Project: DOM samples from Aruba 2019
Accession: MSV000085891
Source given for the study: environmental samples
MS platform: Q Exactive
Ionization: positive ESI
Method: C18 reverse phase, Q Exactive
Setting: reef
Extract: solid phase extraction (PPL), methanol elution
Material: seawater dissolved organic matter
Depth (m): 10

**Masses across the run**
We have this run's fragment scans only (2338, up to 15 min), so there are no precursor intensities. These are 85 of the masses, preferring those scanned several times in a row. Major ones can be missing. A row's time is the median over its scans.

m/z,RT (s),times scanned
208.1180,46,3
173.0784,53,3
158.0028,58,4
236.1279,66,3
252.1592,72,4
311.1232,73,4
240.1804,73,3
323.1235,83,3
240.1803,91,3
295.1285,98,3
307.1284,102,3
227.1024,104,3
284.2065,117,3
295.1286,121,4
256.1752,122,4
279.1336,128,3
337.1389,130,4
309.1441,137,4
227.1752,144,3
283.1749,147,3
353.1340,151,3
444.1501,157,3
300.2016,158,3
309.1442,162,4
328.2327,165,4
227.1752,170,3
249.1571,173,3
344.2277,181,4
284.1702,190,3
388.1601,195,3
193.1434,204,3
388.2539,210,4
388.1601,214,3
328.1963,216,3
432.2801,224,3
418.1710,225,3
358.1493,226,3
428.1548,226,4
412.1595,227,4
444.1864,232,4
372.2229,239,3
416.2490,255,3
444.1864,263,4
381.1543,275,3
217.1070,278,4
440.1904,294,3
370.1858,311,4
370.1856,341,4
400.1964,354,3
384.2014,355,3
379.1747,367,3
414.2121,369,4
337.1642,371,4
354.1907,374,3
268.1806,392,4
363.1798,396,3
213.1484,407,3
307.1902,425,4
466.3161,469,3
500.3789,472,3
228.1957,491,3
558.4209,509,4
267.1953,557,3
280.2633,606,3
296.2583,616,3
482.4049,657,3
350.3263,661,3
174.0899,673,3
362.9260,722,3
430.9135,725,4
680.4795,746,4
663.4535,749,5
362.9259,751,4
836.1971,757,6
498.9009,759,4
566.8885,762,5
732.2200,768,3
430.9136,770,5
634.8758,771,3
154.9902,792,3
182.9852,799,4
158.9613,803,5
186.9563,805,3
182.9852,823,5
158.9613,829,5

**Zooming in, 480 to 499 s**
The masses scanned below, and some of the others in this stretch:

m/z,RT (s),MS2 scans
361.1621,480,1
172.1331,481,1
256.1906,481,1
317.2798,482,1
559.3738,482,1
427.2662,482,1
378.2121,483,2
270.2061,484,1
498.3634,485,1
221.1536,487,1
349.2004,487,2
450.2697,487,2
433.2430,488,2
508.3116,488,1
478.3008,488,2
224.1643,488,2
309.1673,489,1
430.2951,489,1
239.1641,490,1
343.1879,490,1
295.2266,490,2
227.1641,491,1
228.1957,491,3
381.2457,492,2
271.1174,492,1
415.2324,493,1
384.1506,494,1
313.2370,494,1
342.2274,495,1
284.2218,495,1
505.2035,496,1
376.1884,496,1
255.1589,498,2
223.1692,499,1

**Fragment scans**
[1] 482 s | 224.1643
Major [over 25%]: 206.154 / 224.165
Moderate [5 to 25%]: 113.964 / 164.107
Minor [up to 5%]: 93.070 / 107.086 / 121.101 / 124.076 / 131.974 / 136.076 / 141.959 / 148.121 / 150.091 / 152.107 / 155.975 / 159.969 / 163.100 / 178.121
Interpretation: Ion formula C13H22NO2+; adduct and structure open. (p = 1.00).
Peak assignments:
- 150.091 C9H12NO+ (C4H10O lost)
- 152.107 C9H14NO+ (C4H8O lost)
- 164.107 C10H14NO+ (C3H8O lost)
- 206.154 C13H20NO+ (H2O lost)
- 224.165 C13H22NO2+ (precursor)

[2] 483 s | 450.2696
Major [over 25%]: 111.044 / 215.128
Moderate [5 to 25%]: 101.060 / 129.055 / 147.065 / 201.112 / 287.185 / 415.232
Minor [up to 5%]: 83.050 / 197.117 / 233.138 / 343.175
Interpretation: Likely formula C21H36O9 ([M+NH4]+, ion C21H40NO9+). (p = 0.99).
Peak assignments:
- 101.060 C5H9O2+
- 111.044 C6H7O2+
- 129.055 C6H9O3+
- 147.065 C6H11O4+
- 201.112 C10H17O4+
- 215.128 C11H19O4+
- 233.138 C11H21O5+
- 287.185 C15H27O5+
- 415.232 C21H35O8+ (H2O + NH3 lost)

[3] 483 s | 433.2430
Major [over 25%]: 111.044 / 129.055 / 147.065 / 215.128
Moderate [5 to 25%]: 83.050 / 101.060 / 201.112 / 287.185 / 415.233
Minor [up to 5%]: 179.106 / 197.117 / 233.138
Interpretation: Elutes with scan 2, and together they fit one molecule, C21H36O9, as [M+NH4]+ there and [M+H]+ here. The ion is then C21H37O9+.
Peak assignments:
- 83.050 C5H7O+
- 101.060 C5H9O2+
- 111.044 C6H7O2+
- 129.055 C6H9O3+
- 147.065 C6H11O4+
- 201.112 C10H17O4+
- 215.128 C11H19O4+
- 287.185 C15H27O5+
- 415.233 C21H35O8+ (H2O lost)

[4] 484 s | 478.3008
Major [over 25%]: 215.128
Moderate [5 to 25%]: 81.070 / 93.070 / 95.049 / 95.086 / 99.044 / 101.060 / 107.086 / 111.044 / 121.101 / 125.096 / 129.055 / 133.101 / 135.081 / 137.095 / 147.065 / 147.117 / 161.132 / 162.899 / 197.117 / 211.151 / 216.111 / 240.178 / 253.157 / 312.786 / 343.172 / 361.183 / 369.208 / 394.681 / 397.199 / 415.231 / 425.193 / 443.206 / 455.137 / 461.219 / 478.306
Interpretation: Likely formula C23H40O9 ([M+NH4]+, ion C23H44NO9+). (p = 0.92).
Peak assignments:
- 81.070 C6H9+
- 93.070 C7H9+
- 95.049 C6H7O+
- 95.086 C7H11+
- 99.044 C5H7O2+
- 101.060 C5H9O2+
- 107.086 C8H11+
- 111.044 C6H7O2+
- 121.101 C9H13+
- 125.096 C8H13O+
- 129.055 C6H9O3+
- 133.101 C10H13+
- 135.081 C9H11O+
- 147.065 C6H11O4+
- 147.117 C11H15+
- 161.132 C12H17+
- 197.117 C11H17O3+
- 215.128 C11H19O4+
- 478.306 C23H44NO9+ (precursor)

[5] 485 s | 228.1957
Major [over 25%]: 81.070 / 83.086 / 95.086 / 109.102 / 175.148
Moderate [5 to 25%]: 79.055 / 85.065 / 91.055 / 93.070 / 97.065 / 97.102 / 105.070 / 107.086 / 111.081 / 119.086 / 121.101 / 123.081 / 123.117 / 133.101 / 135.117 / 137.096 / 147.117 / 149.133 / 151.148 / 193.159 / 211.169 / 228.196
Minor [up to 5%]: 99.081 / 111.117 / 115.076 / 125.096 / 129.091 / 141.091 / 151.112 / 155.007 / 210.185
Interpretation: Ion formula C13H26NO2+; adduct and structure open. (p = 1.00).
Peak assignments:
- 79.055 C6H7+
- 81.070 C6H9+
- 83.086 C6H11+
- 85.065 C5H9O+
- 91.055 C7H7+
- 93.070 C7H9+
- 95.086 C7H11+
- 97.065 C6H9O+
- 97.102 C7H13+
- 105.070 C8H9+
- 107.086 C8H11+
- 109.102 C8H13+
- 111.081 C7H11O+
- 111.117 C8H15+
- 119.086 C9H11+
- 121.101 C9H13+
- 123.081 C8H11O+
- 123.117 C9H15+
- 133.101 C10H13+
- 135.117 C10H15+
- 147.117 C11H15+
- 149.133 C11H17+
- 151.112 C10H15O+
- 151.148 C11H19+ (C2H7NO2 lost)
- 175.148 C13H19+ (2 H2O + NH3 lost)
- 193.159 C13H21O+ (H2O + NH3 lost)
- 211.169 C13H23O2+ (NH3 lost)
- 228.196 C13H26NO2+ (precursor)

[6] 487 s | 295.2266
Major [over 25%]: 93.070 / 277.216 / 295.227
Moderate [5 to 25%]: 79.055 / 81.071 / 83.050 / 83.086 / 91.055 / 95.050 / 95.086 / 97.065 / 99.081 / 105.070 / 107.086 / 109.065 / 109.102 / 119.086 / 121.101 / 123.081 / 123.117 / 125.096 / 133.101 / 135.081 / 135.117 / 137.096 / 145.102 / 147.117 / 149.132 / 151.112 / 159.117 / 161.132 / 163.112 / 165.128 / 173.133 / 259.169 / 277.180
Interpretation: Ion formula C18H31O3+; adduct and structure open. (p = 1.00).
Peak assignments:
- 79.055 C6H7+
- 81.071 C6H9+
- 83.050 C5H7O+
- 83.086 C6H11+
- 91.055 C7H7+
- 93.070 C7H9+
- 95.050 C6H7O+
- 95.086 C7H11+
- 97.065 C6H9O+
- 99.081 C6H11O+
- 105.070 C8H9+
- 107.086 C8H11+
- 109.065 C7H9O+
- 109.102 C8H13+
- 119.086 C9H11+
- 121.101 C9H13+
- 123.081 C8H11O+
- 123.117 C9H15+
- 125.096 C8H13O+
- 133.101 C10H13+
- 135.081 C9H11O+
- 135.117 C10H15+
- 137.096 C9H13O+
- 145.102 C11H13+
- 147.117 C11H15+
- 149.132 C11H17+
- 151.112 C10H15O+
- 159.117 C12H15+
- 161.132 C12H17+
- 163.112 C11H15O+
- 165.128 C11H17O+
- 277.216 C18H29O2+ (H2O lost)
- 295.227 C18H31O3+ (precursor)

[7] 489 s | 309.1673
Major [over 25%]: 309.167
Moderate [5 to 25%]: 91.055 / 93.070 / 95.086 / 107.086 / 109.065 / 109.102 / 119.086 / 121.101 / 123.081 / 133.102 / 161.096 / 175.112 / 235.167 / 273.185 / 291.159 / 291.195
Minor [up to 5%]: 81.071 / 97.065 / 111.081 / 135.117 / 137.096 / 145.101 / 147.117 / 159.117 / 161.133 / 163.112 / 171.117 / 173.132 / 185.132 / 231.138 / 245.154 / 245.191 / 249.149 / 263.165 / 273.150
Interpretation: Ion formula C15H26NaO5+; adduct and structure open. Another ion of the same compound would help confirm this. (p = 0.95).
Peak assignments:
- 81.071 C6H9+
- 91.055 C7H7+
- 93.070 C7H9+
- 95.086 C7H11+
- 97.065 C6H9O+
- 107.086 C8H11+
- 109.065 C7H9O+
- 109.102 C8H13+
- 111.081 C7H11O+
- 119.086 C9H11+
- 121.101 C9H13+
- 123.081 C8H11O+
- 133.102 C10H13+
- 135.117 C10H15+
- 137.096 C9H13O+
- 145.101 C11H13+
- 147.117 C11H15+
- 159.117 C12H15+
- 161.096 C11H13O+
- 161.133 C12H17+
- 163.112 C11H15O+
- 171.117 C13H15+
- 173.132 C13H17+
- 175.112 C12H15O+
- 185.132 C14H17+
- 231.138 C15H19O2+
- 235.167 C13H24NaO2+ (C2H2O3 lost)
- 249.149 C15H21O3+
- 309.167 C15H26NaO5+ (precursor)

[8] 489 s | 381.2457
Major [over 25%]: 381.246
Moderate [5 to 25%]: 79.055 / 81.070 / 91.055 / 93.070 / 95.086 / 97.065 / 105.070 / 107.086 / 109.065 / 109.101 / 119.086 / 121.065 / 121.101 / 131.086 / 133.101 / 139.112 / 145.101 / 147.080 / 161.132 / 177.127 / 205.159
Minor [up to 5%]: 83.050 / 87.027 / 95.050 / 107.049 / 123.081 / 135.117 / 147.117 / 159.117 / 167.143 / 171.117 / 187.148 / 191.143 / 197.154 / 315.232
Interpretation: Level 4: C22H37O3S+.
Peak assignments:
- 79.055 C6H7+
- 81.070 C6H9+
- 83.050 C5H7O+
- 87.027 C4H7S+
- 91.055 C7H7+
- 93.070 C7H9+
- 95.050 C6H7O+
- 95.086 C7H11+
- 97.065 C6H9O+
- 105.070 C8H9+
- 107.049 C7H7O+
- 107.086 C8H11+
- 109.065 C7H9O+
- 109.101 C8H13+
- 119.086 C9H11+
- 121.065 C8H9O+
- 121.101 C9H13+
- 123.081 C8H11O+
- 131.086 C10H11+
- 133.101 C10H13+
- 135.117 C10H15+
- 139.112 C9H15O+
- 145.101 C11H13+
- 147.080 C10H11O+
- 147.117 C11H15+
- 159.117 C12H15+
- 161.132 C12H17+
- 167.143 C11H19O+
- 171.117 C13H15+
- 177.127 C12H17O+
- 187.148 C14H19+
- 191.143 C13H19O+
- 197.154 C12H21O2+
- 205.159 C14H21O+
- 315.232 C21H31O2+
- 381.246 C22H37O3S+ (precursor)

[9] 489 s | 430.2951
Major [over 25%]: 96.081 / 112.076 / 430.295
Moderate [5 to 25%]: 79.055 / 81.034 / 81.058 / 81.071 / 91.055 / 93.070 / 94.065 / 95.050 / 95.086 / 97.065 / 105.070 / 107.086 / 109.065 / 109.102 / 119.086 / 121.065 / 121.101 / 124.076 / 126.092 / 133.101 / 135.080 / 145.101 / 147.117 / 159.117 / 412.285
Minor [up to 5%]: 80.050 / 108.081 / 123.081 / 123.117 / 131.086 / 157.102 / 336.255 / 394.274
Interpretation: Ion formula C26H40NO4+; adduct and structure open. (p = 1.00).
Peak assignments:
- 79.055 C6H7+
- 80.050 C5H6N+
- 81.034 C5H5O+
- 81.071 C6H9+
- 91.055 C7H7+
- 93.070 C7H9+
- 94.065 C6H8N+
- 95.050 C6H7O+
- 95.086 C7H11+
- 96.081 C6H10N+
- 97.065 C6H9O+
- 105.070 C8H9+
- 107.086 C8H11+
- 108.081 C7H10N+
- 109.065 C7H9O+
- 109.102 C8H13+
- 112.076 C6H10NO+
- 119.086 C9H11+
- 121.065 C8H9O+
- 121.101 C9H13+
- 123.081 C8H11O+
- 123.117 C9H15+
- 124.076 C7H10NO+
- 126.092 C7H12NO+
- 131.086 C10H11+
- 133.101 C10H13+
- 135.080 C9H11O+
- 145.101 C11H13+
- 147.117 C11H15+
- 157.102 C12H13+
- 159.117 C12H15+
- 394.274 C26H36NO2+ (2 H2O lost)
- 412.285 C26H38NO3+ (H2O lost)
- 430.295 C26H40NO4+ (precursor)

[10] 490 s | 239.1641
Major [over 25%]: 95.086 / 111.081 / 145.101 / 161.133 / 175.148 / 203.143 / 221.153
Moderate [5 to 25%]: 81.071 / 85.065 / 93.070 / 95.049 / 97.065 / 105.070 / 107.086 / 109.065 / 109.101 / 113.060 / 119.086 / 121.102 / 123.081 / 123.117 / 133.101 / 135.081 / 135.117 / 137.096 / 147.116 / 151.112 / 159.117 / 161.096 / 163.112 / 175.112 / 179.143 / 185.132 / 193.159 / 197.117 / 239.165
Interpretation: Likely formula C14H22O3 ([M+H]+, ion C14H23O3+). (p = 0.71).
Peak assignments:
- 81.071 C6H9+
- 85.065 C5H9O+
- 93.070 C7H9+
- 95.049 C6H7O+
- 95.086 C7H11+
- 97.065 C6H9O+
- 105.070 C8H9+
- 107.086 C8H11+
- 109.065 C7H9O+
- 109.101 C8H13+
- 111.081 C7H11O+
- 113.060 C6H9O2+
- 119.086 C9H11+
- 121.102 C9H13+
- 123.081 C8H11O+
- 123.117 C9H15+
- 133.101 C10H13+
- 135.081 C9H11O+
- 135.117 C10H15+
- 137.096 C9H13O+
- 145.101 C11H13+
- 147.116 C11H15+ (C3H8O3 lost)
- 151.112 C10H15O+ (C4H8O2 lost)
- 159.117 C12H15+
- 161.096 C11H13O+
- 161.133 C12H17+ (C2H6O3 lost)
- 163.112 C11H15O+ (C3H8O2 lost)
- 175.112 C12H15O+
- 175.148 C13H19+ (CH2O2 + H2O lost)
- 179.143 C12H19O+ (C2H4O2 lost)
- 185.132 C14H17+ (3 H2O lost)
- 193.159 C13H21O+ (CH2O2 lost)
- 197.117 C11H17O3+ (C3H6 lost)
- 203.143 C14H19O+ (2 H2O lost)
- 221.153 C14H21O2+ (H2O lost)
- 239.165 C14H23O3+ (precursor)

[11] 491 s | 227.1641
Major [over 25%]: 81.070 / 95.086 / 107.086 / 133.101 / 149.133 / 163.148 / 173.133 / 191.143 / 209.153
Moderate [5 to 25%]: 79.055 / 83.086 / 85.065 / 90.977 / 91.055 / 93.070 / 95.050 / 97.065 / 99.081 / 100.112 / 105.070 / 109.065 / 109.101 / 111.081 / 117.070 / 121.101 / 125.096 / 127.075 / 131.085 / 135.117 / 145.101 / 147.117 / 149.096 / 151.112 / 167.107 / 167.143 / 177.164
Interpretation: Ion formula C13H23O3+; adduct and structure open. (p = 1.00).
Peak assignments:
- 79.055 C6H7+
- 81.070 C6H9+
- 83.086 C6H11+
- 85.065 C5H9O+
- 91.055 C7H7+
- 93.070 C7H9+
- 95.050 C6H7O+
- 95.086 C7H11+
- 97.065 C6H9O+
- 99.081 C6H11O+
- 105.070 C8H9+
- 107.086 C8H11+
- 109.065 C7H9O+
- 109.101 C8H13+
- 111.081 C7H11O+
- 117.070 C9H9+
- 121.101 C9H13+
- 125.096 C8H13O+
- 127.075 C7H11O2+
- 131.085 C10H11+
- 133.101 C10H13+
- 135.117 C10H15+ (C3H8O3 lost)
- 145.101 C11H13+
- 147.117 C11H15+
- 149.096 C10H13O+
- 149.133 C11H17+ (C2H6O3 lost)
- 151.112 C10H15O+ (C3H8O2 lost)
- 163.148 C12H19+ (CH2O2 + H2O lost)
- 167.107 C10H15O2+ (C3H8O lost)
- 167.143 C11H19O+ (C2H4O2 lost)
- 173.133 C13H17+ (3 H2O lost)
- 191.143 C13H19O+ (2 H2O lost)
- 209.153 C13H21O2+ (H2O lost)

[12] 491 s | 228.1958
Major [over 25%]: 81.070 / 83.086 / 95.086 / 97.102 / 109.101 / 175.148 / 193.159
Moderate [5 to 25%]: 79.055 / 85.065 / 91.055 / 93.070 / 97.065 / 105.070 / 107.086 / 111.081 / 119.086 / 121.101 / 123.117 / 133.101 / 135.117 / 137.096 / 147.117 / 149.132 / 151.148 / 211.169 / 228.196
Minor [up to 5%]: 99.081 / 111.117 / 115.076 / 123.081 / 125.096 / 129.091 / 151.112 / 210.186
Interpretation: Ion formula C13H26NO2+; adduct and structure open. (p = 1.00).
Peak assignments:
- 79.055 C6H7+
- 81.070 C6H9+
- 83.086 C6H11+
- 85.065 C5H9O+
- 91.055 C7H7+
- 93.070 C7H9+
- 95.086 C7H11+
- 97.065 C6H9O+
- 97.102 C7H13+
- 105.070 C8H9+
- 107.086 C8H11+
- 109.101 C8H13+
- 111.081 C7H11O+
- 111.117 C8H15+
- 119.086 C9H11+
- 121.101 C9H13+
- 123.081 C8H11O+
- 123.117 C9H15+
- 133.101 C10H13+
- 135.117 C10H15+
- 147.117 C11H15+
- 149.132 C11H17+
- 151.148 C11H19+ (C2H7NO2 lost)
- 175.148 C13H19+ (2 H2O + NH3 lost)
- 193.159 C13H21O+ (H2O + NH3 lost)
- 211.169 C13H23O2+ (NH3 lost)
- 228.196 C13H26NO2+ (precursor)

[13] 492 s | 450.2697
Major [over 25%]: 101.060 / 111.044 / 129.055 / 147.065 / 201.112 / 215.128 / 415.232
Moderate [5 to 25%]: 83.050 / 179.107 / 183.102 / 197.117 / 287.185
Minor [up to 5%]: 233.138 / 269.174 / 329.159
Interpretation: Likely formula C21H36O9 ([M+NH4]+, ion C21H40NO9+). (p = 0.98).
Peak assignments:
- 83.050 C5H7O+
- 101.060 C5H9O2+
- 111.044 C6H7O2+
- 129.055 C6H9O3+
- 147.065 C6H11O4+
- 179.107 C11H15O2+
- 183.102 C10H15O3+
- 197.117 C11H17O3+
- 201.112 C10H17O4+
- 215.128 C11H19O4+
- 287.185 C15H27O5+
- 415.232 C21H35O8+ (H2O + NH3 lost)

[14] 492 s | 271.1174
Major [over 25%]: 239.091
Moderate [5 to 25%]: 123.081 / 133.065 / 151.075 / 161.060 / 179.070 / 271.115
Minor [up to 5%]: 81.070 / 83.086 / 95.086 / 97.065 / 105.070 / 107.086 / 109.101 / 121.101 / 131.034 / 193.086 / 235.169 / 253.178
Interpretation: Likely formula C13H18O6 ([M+H]+, ion C13H19O6+). (p = 0.98).
Peak assignments:
- 95.086 C7H11+
- 105.070 C8H9+
- 123.081 C8H11O+
- 131.034 C5H7O4+
- 133.065 C9H9O+
- 151.075 C9H11O2+
- 161.060 C10H9O2+
- 179.070 C10H11O3+ (C3H8O3 lost)
- 239.091 C12H15O5+ (CH4O lost)

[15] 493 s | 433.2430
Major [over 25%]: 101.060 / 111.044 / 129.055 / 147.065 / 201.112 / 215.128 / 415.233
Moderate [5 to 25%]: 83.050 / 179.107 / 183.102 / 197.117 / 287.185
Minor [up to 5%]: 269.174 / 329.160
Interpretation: Elutes with scan 2, and the two masses fit one molecule, C21H36O9, as [M+NH4]+ there and [M+H]+ here. That would make the ion C21H37O9+.
Peak assignments:
- 83.050 C5H7O+
- 101.060 C5H9O2+
- 111.044 C6H7O2+
- 129.055 C6H9O3+
- 147.065 C6H11O4+
- 179.107 C11H15O2+
- 183.102 C10H15O3+
- 197.117 C11H17O3+
- 201.112 C10H17O4+
- 215.128 C11H19O4+
- 287.185 C15H27O5+
- 415.233 C21H35O8+ (H2O lost)

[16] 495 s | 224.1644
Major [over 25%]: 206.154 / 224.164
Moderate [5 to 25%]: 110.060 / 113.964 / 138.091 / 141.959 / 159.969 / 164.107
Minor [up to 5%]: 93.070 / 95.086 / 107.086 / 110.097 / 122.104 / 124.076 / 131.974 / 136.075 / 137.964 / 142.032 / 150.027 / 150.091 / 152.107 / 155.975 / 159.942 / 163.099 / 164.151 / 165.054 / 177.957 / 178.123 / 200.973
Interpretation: Ion formula C13H22NO2+; adduct and structure open. (p = 1.00).
Peak assignments:
- 93.070 C7H9+
- 95.086 C7H11+
- 110.060 C6H8NO+
- 110.097 C7H12N+
- 136.075 C8H10NO+ (C5H12O lost)
- 138.091 C8H12NO+ (C5H10O lost)
- 150.091 C9H12NO+ (C4H10O lost)
- 164.107 C10H14NO+ (C3H8O lost)
- 178.123 C11H16NO+ (C2H6O lost)
- 206.154 C13H20NO+ (H2O lost)
- 224.164 C13H22NO2+ (precursor)

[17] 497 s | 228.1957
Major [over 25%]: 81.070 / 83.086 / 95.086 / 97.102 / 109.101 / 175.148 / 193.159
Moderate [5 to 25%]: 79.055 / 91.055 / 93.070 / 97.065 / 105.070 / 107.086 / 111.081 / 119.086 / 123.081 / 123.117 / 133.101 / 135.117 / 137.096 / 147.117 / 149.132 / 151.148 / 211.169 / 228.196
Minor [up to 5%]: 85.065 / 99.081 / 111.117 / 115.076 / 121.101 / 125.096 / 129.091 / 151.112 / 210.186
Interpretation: Ion formula C13H26NO2+; adduct and structure open. (p = 1.00).
Peak assignments:
- 79.055 C6H7+
- 81.070 C6H9+
- 83.086 C6H11+
- 85.065 C5H9O+
- 91.055 C7H7+
- 93.070 C7H9+
- 95.086 C7H11+
- 97.065 C6H9O+
- 97.102 C7H13+
- 105.070 C8H9+
- 107.086 C8H11+
- 109.101 C8H13+
- 111.081 C7H11O+
- 119.086 C9H11+
- 121.101 C9H13+
- 123.081 C8H11O+
- 123.117 C9H15+
- 133.101 C10H13+
- 135.117 C10H15+
- 147.117 C11H15+
- 149.132 C11H17+
- 151.148 C11H19+ (C2H7NO2 lost)
- 175.148 C13H19+ (2 H2O + NH3 lost)
- 193.159 C13H21O+ (H2O + NH3 lost)
- 211.169 C13H23O2+ (NH3 lost)
- 228.196 C13H26NO2+ (precursor)

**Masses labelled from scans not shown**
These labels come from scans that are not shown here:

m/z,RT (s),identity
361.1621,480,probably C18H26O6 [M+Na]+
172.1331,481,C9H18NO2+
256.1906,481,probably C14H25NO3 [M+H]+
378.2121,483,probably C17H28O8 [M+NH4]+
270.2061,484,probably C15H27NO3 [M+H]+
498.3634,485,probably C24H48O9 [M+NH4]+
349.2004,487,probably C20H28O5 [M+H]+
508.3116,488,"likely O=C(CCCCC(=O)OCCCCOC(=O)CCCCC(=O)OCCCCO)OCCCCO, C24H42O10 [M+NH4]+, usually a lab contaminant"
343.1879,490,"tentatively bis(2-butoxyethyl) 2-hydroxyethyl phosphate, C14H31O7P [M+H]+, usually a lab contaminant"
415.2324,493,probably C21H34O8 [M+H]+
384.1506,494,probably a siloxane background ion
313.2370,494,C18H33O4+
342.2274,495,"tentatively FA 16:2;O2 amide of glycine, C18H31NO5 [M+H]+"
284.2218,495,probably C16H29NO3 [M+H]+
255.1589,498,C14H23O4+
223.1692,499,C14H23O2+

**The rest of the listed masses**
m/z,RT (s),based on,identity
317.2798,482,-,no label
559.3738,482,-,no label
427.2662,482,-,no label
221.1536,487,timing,probably [M+H-H2O]+ of the molecule that gives 239.1641 (C14H22O3)
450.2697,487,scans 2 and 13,probably C21H36O9 [M+NH4]+
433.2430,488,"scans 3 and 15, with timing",probably [M+H]+ of the molecule that gives 450.2697 (C21H36O9)
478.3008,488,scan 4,probably C23H40O9 [M+NH4]+
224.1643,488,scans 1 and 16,C13H22NO2+
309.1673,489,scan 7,probably C15H26NaO5+
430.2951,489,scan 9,C26H40NO4+
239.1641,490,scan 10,probably C14H22O3 [M+H]+
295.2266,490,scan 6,C18H31O3+
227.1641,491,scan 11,C13H23O3+
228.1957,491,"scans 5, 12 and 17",C13H26NO2+
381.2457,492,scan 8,C22H37O3S+
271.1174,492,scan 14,probably C13H18O6 [M+H]+
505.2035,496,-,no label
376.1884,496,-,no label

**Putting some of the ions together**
- At 487 s, 2 masses probably come from one molecule, C21H36O9: 450.2697 [M+NH4]+ and 433.2430 [M+H]+.
- At 490 s, 2 masses probably come from one molecule, C14H22O3: 239.1641 [M+H]+ and 221.1536 [M+H-H2O]+.